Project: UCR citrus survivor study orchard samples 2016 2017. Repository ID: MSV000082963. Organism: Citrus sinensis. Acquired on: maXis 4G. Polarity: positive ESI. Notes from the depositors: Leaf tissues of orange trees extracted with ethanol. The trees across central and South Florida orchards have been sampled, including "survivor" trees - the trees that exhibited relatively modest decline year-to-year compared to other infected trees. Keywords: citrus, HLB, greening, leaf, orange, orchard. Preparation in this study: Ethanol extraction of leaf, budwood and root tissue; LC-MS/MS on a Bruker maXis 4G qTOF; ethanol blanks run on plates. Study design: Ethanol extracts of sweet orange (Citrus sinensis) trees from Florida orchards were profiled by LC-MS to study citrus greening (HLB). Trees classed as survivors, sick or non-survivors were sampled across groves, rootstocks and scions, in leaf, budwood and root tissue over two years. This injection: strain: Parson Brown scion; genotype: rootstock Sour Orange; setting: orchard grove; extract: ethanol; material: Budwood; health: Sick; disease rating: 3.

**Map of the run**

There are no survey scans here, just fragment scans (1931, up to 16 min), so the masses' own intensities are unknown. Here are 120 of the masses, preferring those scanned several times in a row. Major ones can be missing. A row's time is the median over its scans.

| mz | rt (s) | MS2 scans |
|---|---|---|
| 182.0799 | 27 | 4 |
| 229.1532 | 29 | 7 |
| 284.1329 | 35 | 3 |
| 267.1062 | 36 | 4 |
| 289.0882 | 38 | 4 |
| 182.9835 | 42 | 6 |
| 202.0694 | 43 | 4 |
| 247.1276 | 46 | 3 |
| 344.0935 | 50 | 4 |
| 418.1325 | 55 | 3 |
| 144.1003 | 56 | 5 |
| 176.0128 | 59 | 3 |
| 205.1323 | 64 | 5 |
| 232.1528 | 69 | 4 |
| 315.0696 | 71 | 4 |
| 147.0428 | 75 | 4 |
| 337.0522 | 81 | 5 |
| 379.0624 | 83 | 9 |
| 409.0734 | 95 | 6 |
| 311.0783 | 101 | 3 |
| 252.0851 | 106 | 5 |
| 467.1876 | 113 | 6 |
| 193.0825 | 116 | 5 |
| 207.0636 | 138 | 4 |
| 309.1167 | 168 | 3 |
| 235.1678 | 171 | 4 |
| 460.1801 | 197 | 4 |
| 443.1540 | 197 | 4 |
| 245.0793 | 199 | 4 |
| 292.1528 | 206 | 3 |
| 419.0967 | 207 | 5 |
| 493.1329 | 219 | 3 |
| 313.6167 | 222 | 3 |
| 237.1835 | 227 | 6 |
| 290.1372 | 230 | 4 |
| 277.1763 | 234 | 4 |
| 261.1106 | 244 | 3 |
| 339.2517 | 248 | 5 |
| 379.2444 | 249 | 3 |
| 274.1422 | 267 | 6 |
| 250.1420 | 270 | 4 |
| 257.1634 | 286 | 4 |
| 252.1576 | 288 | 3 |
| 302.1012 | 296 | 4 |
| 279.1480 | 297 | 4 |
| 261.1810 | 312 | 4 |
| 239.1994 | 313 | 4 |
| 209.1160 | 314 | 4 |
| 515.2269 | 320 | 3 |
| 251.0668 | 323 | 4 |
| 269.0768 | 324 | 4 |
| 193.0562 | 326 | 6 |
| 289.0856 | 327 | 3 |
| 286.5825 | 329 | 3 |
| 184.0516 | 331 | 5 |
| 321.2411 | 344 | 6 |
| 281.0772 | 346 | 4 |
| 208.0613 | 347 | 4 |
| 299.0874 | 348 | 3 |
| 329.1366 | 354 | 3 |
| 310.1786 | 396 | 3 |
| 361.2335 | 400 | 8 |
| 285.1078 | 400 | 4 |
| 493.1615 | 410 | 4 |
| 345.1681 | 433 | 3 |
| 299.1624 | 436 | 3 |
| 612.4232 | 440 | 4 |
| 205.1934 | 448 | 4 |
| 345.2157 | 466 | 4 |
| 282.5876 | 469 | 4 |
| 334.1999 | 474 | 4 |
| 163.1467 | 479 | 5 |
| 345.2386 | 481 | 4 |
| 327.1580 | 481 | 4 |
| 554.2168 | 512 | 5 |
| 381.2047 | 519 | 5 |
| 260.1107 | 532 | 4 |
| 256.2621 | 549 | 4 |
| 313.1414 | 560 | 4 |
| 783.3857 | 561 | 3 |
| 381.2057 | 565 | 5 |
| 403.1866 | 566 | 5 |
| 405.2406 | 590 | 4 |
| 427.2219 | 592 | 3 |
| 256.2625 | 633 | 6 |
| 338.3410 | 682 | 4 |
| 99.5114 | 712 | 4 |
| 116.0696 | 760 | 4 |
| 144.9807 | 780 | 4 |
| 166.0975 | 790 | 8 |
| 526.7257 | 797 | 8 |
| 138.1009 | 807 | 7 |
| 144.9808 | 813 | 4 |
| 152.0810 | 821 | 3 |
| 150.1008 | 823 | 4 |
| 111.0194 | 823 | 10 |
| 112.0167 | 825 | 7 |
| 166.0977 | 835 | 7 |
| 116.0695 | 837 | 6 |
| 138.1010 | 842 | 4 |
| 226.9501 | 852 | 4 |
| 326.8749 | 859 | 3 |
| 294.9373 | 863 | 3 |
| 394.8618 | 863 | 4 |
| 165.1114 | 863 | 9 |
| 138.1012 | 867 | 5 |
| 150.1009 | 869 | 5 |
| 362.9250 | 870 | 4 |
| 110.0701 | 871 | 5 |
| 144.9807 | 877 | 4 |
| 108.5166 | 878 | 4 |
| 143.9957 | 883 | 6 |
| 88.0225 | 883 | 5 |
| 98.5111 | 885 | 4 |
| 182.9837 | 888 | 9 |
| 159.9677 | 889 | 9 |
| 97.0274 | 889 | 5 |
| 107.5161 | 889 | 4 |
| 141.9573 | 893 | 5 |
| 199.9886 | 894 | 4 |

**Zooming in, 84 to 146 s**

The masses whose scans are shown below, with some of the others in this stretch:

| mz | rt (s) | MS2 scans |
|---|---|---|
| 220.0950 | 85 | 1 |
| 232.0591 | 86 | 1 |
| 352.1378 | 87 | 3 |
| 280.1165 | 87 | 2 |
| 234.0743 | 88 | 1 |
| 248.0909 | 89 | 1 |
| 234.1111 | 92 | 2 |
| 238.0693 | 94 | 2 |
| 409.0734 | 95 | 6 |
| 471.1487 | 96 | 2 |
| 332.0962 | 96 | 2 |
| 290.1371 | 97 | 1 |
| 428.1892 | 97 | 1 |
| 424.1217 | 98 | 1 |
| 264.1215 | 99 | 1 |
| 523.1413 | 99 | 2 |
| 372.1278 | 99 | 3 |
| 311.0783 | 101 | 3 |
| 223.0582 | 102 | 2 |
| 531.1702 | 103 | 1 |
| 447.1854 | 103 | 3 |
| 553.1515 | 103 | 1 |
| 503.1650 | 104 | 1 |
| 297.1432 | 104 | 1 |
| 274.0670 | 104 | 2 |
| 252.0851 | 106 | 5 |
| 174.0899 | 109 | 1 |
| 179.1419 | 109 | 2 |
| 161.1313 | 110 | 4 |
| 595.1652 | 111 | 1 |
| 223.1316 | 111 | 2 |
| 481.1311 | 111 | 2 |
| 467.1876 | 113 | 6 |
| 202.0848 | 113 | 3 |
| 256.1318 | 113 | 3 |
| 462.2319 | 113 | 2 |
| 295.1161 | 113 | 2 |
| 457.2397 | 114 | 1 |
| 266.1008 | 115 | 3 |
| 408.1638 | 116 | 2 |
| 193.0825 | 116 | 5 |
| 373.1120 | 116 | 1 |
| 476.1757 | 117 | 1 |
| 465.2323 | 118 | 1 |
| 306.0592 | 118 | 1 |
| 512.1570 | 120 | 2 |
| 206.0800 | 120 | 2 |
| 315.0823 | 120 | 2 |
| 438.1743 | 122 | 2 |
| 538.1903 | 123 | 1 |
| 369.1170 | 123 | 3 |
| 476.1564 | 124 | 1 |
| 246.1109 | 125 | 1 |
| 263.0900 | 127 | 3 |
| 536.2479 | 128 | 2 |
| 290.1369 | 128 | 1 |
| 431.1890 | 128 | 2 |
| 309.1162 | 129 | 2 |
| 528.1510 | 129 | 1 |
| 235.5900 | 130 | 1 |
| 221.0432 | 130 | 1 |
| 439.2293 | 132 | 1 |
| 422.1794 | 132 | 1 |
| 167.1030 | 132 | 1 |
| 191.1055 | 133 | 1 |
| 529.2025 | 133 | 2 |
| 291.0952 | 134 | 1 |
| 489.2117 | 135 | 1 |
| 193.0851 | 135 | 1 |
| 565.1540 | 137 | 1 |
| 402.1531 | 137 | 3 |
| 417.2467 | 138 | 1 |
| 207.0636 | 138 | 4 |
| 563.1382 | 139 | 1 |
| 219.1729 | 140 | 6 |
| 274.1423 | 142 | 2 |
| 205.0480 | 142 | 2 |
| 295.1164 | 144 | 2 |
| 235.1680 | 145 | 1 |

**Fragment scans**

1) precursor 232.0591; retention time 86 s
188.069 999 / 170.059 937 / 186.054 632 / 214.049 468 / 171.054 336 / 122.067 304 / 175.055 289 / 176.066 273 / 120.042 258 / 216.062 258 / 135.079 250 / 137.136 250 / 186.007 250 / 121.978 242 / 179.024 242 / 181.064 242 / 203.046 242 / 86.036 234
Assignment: Losses from the precursor: H2O to 214.049, CO2 to 188.069, CH2O2 to 186.054. C12H10NO4+; most likely C12H9NO4 as [M+H]+. No structure assigned. Much of the strong signal is not assigned to this ion.

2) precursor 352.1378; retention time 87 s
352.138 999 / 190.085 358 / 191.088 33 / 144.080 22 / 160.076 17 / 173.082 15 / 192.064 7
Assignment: C17H22NO7+; most likely C17H21NO7 as [M+H]+. No structure assigned.
Candidates for C17H21NO7 [M+H]+, with the chance of each:
- Cn1c(=O)cc(COC2OC(CO)C(O)C(O)C2O)c2ccccc21 (in silico): 0.09
- Cn1c(COC2OC(CO)C(O)C(O)C2O)cc(=O)c2ccccc21 (in silico): 0.08
- not listed: 0.83

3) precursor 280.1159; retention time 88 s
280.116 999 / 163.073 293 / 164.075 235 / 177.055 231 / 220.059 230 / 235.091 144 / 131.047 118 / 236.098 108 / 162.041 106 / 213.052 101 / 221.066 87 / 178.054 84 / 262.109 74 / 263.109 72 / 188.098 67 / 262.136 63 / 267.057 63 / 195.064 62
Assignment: Tentative composition C14H18NO5+. This scan alone may not settle the call.

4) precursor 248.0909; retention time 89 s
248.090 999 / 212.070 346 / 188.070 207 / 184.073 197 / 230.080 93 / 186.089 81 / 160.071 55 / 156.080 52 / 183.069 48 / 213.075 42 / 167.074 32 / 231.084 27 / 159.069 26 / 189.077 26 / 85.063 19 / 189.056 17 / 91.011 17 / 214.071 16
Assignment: Losses from the precursor: H2O to 230.080, 2 H2O to 212.070, C2H4O2 to 188.070. Fragments with one fitting formula: 156.080 C11H10N+.

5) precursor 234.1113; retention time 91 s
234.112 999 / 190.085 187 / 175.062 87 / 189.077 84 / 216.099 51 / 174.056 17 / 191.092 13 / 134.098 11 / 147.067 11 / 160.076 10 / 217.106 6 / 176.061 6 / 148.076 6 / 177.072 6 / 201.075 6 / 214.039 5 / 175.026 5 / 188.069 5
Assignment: Fragments: 216.099 C13H14NO2+, 190.085 C11H12NO2+. C13H16NO3+; most likely C13H15NO3 as [M+H]+. No structure assigned.
Candidates for C13H15NO3 [M+H]+, with the chance of each:
- 6-hydroxy-2-[(2S)-2-hydroxypropyl]-1-methylquinolin-4-one, CC(O)Cc1cc(=O)c2cc(O)ccc2n1C: 0.29
- not listed: 0.71

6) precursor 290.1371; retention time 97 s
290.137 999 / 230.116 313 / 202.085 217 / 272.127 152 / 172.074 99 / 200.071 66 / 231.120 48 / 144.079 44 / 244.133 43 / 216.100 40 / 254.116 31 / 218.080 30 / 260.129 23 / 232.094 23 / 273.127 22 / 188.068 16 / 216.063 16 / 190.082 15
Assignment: Fragment formulas: 272.127 C16H18NO3+, 230.116 C14H16NO2+, 216.100 C13H14NO2+, 202.085 C12H12NO2+, 172.074 C11H10NO+, 144.079 C10H10N+. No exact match. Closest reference: Dubinidine, COc1c2c(nc3ccccc13)OC(C(C)(O)CO)C2 ([M+H]+ 276.1230), shifted by +14.0157 (+CH2). So [M+H]+ of C16H19NO4. The formula is firmer than the structure.

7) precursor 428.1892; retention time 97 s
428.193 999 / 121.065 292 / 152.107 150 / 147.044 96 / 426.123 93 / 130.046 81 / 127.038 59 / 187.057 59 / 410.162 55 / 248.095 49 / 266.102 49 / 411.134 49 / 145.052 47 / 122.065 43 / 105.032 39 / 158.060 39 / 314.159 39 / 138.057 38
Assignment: Fragments with one fitting formula: 127.038 C6H7O3+.

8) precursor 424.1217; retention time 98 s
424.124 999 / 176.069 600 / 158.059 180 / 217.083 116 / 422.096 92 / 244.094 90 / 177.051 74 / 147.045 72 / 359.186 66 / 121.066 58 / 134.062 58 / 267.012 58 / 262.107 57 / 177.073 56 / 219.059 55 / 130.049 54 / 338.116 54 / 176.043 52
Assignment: Fragments with one fitting formula: 130.049 C5H8NO3+.

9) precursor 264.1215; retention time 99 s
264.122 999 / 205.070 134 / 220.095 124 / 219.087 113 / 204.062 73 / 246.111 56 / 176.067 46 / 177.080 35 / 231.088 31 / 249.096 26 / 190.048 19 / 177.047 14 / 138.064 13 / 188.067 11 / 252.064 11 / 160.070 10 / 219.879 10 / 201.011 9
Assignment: Losses from the precursor: H2O to 246.111. Tentative composition C14H18NO4+. The call may need more than this one scan.

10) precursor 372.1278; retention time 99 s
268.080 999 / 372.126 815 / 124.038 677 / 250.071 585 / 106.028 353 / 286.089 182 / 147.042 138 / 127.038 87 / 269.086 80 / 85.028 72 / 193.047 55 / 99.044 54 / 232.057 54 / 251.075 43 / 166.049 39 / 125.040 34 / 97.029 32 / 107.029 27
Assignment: Fragment formulas: 268.080 C12H14NO6+, 124.038 C6H6NO2+. C16H22NO9+; most likely C16H21NO9 as [M+H]+. No structure assigned.
Candidates for C16H21NO9 [M+H]+, with the chance of each:
- CC(C)(OC1OC(COC(=O)c2cccnc2)C(O)C(O)C1O)C(=O)O (in silico): 0.13
- not listed: 0.87

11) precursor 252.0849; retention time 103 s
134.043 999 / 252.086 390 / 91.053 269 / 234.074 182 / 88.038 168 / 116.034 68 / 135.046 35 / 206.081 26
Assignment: Level 2: Phenylacetylaspartic acid | C12H13NO5 | [M+H]+ | O=C(O)CC(NC(=O)Cc1ccccc1)C(=O)O

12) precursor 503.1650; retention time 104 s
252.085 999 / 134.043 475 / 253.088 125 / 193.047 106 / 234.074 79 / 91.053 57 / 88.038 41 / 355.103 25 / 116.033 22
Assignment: Composition C24H27N2O10+; not identified further.

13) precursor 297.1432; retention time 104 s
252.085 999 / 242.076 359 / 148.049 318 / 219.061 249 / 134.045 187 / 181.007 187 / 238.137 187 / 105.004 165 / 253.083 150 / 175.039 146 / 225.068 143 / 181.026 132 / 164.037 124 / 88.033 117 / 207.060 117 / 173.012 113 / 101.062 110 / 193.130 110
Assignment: Losses from the precursor: C2H7N to 252.085. Fragments with one fitting formula: 134.045 C5H4N5+.

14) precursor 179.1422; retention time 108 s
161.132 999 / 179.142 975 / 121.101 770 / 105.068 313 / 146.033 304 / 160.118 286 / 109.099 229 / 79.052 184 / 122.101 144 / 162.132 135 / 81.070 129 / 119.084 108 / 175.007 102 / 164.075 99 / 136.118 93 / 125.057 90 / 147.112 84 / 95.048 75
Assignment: Losses from the precursor: H2O to 161.132. C12H19O+; most likely C12H18O as [M+H]+. No structure assigned.
Candidates for C12H18O [M+H]+, with the chance of each:
- 1-(3,5,5-trimethylcyclohex-2-en-1-ylidene)propan-2-one, CC(=O)C=C1C=C(C)CC(C)(C)C1: 0.15
- Bicyclo[4.3.0]nonan-2-one, 8-isopropylidene-, CC(C)=C1CC2CCCC(=O)C2C1: 0.12
- 4-(4,6-dimethylcyclohex-3-en-1-yl)but-3-en-2-one, CC(=O)C=CC1CC=C(C)CC1C: 0.04
- not listed: 0.69

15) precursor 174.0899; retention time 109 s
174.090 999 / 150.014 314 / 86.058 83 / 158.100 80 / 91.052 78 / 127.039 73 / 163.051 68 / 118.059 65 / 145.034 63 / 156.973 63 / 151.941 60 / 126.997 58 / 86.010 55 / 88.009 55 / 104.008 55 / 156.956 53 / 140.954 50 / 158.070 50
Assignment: Tentative composition C11H12NO+. This scan alone may not settle the call.

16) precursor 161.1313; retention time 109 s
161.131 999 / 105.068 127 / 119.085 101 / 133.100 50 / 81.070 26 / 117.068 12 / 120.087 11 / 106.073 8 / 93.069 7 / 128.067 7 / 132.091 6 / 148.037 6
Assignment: Losses from the precursor: C2H4 to 133.100, C3H6 to 119.085, C4H8 to 105.068. Composition C12H17+; not identified further. This scan alone may not settle the call.

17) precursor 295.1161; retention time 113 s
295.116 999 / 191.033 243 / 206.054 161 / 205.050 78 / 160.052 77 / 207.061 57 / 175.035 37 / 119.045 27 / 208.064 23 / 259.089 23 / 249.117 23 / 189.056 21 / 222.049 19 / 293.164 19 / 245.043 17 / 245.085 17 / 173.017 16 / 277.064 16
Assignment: C15H19O6+; most likely C15H18O6 as [M+H]+. No structure assigned.

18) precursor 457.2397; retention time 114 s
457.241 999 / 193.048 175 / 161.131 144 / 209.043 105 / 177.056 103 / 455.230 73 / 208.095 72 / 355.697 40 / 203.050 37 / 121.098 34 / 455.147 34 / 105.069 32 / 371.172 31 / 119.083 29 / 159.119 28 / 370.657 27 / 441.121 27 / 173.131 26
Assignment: Fragments with one fitting formula: 173.131 C13H17+, 161.131 C12H17+, 105.069 C8H9+.

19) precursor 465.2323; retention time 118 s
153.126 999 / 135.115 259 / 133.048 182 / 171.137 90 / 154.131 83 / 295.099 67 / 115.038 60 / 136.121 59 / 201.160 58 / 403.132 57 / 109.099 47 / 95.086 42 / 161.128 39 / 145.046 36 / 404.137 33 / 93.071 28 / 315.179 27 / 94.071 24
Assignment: Composition C21H37O11+; not identified further.

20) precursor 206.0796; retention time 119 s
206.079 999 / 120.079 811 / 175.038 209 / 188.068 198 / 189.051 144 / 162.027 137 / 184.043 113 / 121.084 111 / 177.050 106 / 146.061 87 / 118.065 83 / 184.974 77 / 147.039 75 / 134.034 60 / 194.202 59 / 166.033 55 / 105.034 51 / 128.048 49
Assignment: Fragments: 175.038 C10H7O3+, 128.048 C9H6N+, 120.079 C8H10N+, 118.065 C8H8N+. Composition C11H12NO3+; not identified further. Possibly formed in the source.

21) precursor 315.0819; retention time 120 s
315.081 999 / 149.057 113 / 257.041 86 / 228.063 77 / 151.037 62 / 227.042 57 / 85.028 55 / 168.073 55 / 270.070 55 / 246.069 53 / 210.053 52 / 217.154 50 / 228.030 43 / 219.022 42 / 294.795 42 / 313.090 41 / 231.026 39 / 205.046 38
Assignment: Fragment formulas: 257.041 C12H10NaO5+, 231.026 C12H7O5+, 151.037 C8H7O3+, 85.028 C4H5O2+. Tentative composition C15H16NaO6+.

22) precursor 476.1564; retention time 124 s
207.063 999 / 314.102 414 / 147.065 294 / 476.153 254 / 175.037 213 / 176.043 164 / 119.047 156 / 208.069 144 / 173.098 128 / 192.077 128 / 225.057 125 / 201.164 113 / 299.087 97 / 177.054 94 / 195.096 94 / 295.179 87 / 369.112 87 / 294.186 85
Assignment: Fragments with one fitting formula: 147.065 C7H7N4+.

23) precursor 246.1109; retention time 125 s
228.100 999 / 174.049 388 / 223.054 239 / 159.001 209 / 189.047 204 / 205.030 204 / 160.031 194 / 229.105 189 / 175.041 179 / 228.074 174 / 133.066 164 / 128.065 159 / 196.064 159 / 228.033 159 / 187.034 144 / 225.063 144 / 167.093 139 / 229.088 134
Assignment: Losses from the precursor: H2O to 228.100.

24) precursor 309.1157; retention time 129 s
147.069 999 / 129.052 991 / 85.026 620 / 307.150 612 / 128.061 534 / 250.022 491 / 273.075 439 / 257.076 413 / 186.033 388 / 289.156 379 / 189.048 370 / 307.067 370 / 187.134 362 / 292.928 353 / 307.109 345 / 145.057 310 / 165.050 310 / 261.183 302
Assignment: No annotation.

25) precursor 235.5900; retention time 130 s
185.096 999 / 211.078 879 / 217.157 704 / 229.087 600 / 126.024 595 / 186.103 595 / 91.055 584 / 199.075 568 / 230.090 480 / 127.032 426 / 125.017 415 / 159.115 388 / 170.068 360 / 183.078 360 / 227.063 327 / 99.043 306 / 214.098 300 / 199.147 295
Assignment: Not annotated.

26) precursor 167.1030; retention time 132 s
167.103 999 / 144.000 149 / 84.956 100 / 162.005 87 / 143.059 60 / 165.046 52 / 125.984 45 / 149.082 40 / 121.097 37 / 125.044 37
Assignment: Losses from the precursor: CH2O2 to 121.097.

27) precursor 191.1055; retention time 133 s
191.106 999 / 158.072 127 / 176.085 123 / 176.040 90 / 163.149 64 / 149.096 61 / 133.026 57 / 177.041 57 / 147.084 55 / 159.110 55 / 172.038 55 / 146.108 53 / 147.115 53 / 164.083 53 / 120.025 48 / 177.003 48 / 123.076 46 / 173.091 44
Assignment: Losses from the precursor: C2H2O to 149.096, CO2 to 147.115. Tentative composition C12H15O2+.

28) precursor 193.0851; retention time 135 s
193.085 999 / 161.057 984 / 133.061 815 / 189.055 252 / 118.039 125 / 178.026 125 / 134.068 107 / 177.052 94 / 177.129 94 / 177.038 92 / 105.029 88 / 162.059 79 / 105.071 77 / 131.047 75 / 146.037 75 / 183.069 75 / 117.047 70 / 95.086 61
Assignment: C11H13O3+; most likely C11H12O3 as [M+H]+. No structure assigned.

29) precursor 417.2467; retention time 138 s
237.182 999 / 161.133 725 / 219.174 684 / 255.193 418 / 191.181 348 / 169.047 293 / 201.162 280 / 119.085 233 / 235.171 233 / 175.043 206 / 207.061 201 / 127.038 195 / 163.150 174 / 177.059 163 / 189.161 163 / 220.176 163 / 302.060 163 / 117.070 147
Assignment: Fragments with one fitting formula: 127.038 C6H7O3+, 119.085 C9H11+.

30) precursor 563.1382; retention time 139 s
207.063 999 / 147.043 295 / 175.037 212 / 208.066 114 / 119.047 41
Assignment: Assigned product ions: 207.063 C11H11O4+, 175.037 C10H7O3+, 147.043 C9H7O2+. Composition C26H27O14+; not identified further.

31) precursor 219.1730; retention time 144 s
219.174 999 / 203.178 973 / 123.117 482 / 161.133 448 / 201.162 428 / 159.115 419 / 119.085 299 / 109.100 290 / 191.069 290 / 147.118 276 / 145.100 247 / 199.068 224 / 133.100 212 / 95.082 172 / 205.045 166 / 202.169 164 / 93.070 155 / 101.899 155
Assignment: Losses from the precursor: H2O to 201.162. Fragments with one fitting formula: 145.100 C11H13+, 133.100 C10H13+, 119.085 C9H11+, 109.100 C8H13+.

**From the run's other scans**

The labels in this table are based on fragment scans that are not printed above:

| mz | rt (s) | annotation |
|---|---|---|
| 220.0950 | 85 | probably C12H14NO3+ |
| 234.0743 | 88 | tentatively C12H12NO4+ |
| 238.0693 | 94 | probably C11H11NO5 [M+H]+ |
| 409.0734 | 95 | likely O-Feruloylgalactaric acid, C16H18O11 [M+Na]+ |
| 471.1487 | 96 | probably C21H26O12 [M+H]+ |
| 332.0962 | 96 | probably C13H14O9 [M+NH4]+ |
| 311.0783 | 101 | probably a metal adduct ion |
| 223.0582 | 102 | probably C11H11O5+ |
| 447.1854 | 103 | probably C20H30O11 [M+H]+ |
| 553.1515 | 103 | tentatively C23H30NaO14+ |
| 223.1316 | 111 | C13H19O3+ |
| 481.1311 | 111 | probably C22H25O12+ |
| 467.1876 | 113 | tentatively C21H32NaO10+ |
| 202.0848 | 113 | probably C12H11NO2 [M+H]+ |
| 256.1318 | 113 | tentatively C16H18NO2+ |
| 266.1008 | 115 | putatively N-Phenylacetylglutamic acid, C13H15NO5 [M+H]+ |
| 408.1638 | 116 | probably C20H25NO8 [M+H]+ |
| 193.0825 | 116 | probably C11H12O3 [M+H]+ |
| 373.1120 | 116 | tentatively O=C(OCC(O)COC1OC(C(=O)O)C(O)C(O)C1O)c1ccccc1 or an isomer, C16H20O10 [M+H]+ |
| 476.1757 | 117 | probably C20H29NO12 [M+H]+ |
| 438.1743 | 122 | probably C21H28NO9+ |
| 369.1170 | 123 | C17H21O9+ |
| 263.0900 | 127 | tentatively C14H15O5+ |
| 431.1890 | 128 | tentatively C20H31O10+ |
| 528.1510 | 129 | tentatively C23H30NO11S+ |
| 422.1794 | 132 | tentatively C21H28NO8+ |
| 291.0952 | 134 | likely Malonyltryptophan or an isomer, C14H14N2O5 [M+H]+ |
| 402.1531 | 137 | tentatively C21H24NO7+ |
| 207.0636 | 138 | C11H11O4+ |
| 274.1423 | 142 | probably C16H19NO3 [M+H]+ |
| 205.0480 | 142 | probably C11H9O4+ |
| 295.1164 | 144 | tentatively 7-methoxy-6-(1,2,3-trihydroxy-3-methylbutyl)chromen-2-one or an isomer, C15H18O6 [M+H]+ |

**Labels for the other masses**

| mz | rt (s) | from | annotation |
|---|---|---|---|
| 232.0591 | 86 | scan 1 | probably C12H9NO4 [M+H]+ (the spectrum may be mixed) |
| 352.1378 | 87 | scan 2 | probably C17H21NO7 [M+H]+ |
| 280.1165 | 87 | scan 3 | tentatively C14H18NO5+ |
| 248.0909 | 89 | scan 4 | unknown |
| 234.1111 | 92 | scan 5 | probably C13H15NO3 [M+H]+ |
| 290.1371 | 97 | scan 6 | probably C16H19NO4 [M+H]+ |
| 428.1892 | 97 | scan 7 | unknown |
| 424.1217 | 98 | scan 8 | unknown |
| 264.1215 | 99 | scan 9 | tentatively C14H18NO4+ |
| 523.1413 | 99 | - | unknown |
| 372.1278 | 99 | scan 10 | probably C16H21NO9 [M+H]+ |
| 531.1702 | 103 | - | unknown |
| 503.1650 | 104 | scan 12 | C24H27N2O10+ |
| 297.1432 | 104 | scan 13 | unknown |
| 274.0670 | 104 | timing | probably [M+Na]+ of the molecule that gives 252.0851 (putatively Phenylacetylaspartic acid) |
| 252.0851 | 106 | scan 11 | putatively Phenylacetylaspartic acid, C12H13NO5 [M+H]+ |
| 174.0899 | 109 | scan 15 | tentatively C11H12NO+ |
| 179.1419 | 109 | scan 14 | probably C12H18O [M+H]+ |
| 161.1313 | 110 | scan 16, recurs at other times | probably C12H17+ (perhaps background, or a peak's tail) |
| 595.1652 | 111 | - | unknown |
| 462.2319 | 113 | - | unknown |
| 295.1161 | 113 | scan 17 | probably C15H18O6 [M+H]+ |
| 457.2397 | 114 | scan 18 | unknown |
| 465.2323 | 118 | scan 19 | C21H37O11+ |
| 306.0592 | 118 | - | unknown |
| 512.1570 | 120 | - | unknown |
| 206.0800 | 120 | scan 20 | C11H12NO3+ |
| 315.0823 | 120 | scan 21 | tentatively C15H16NaO6+ |
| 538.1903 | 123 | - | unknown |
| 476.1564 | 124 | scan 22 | unknown |
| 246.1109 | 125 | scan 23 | unknown |
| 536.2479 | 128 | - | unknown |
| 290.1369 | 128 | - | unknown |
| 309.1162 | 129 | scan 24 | unknown |
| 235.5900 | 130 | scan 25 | unknown |
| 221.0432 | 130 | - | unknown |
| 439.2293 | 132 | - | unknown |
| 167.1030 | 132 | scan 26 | unknown |
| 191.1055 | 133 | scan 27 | tentatively C12H15O2+ |
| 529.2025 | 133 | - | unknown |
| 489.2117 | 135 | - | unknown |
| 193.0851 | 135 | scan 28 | probably C11H12O3 [M+H]+ |
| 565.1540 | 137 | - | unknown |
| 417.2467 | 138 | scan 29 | unknown |
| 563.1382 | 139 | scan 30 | C26H27O14+ |
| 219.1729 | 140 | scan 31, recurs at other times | unknown (perhaps background, or a peak's tail) |
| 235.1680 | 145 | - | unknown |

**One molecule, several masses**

- At 106 s, 2 masses probably come from one molecule, putatively Phenylacetylaspartic acid (C12H13NO5): 252.0851 [M+H]+ and 274.0670 [M+Na]+.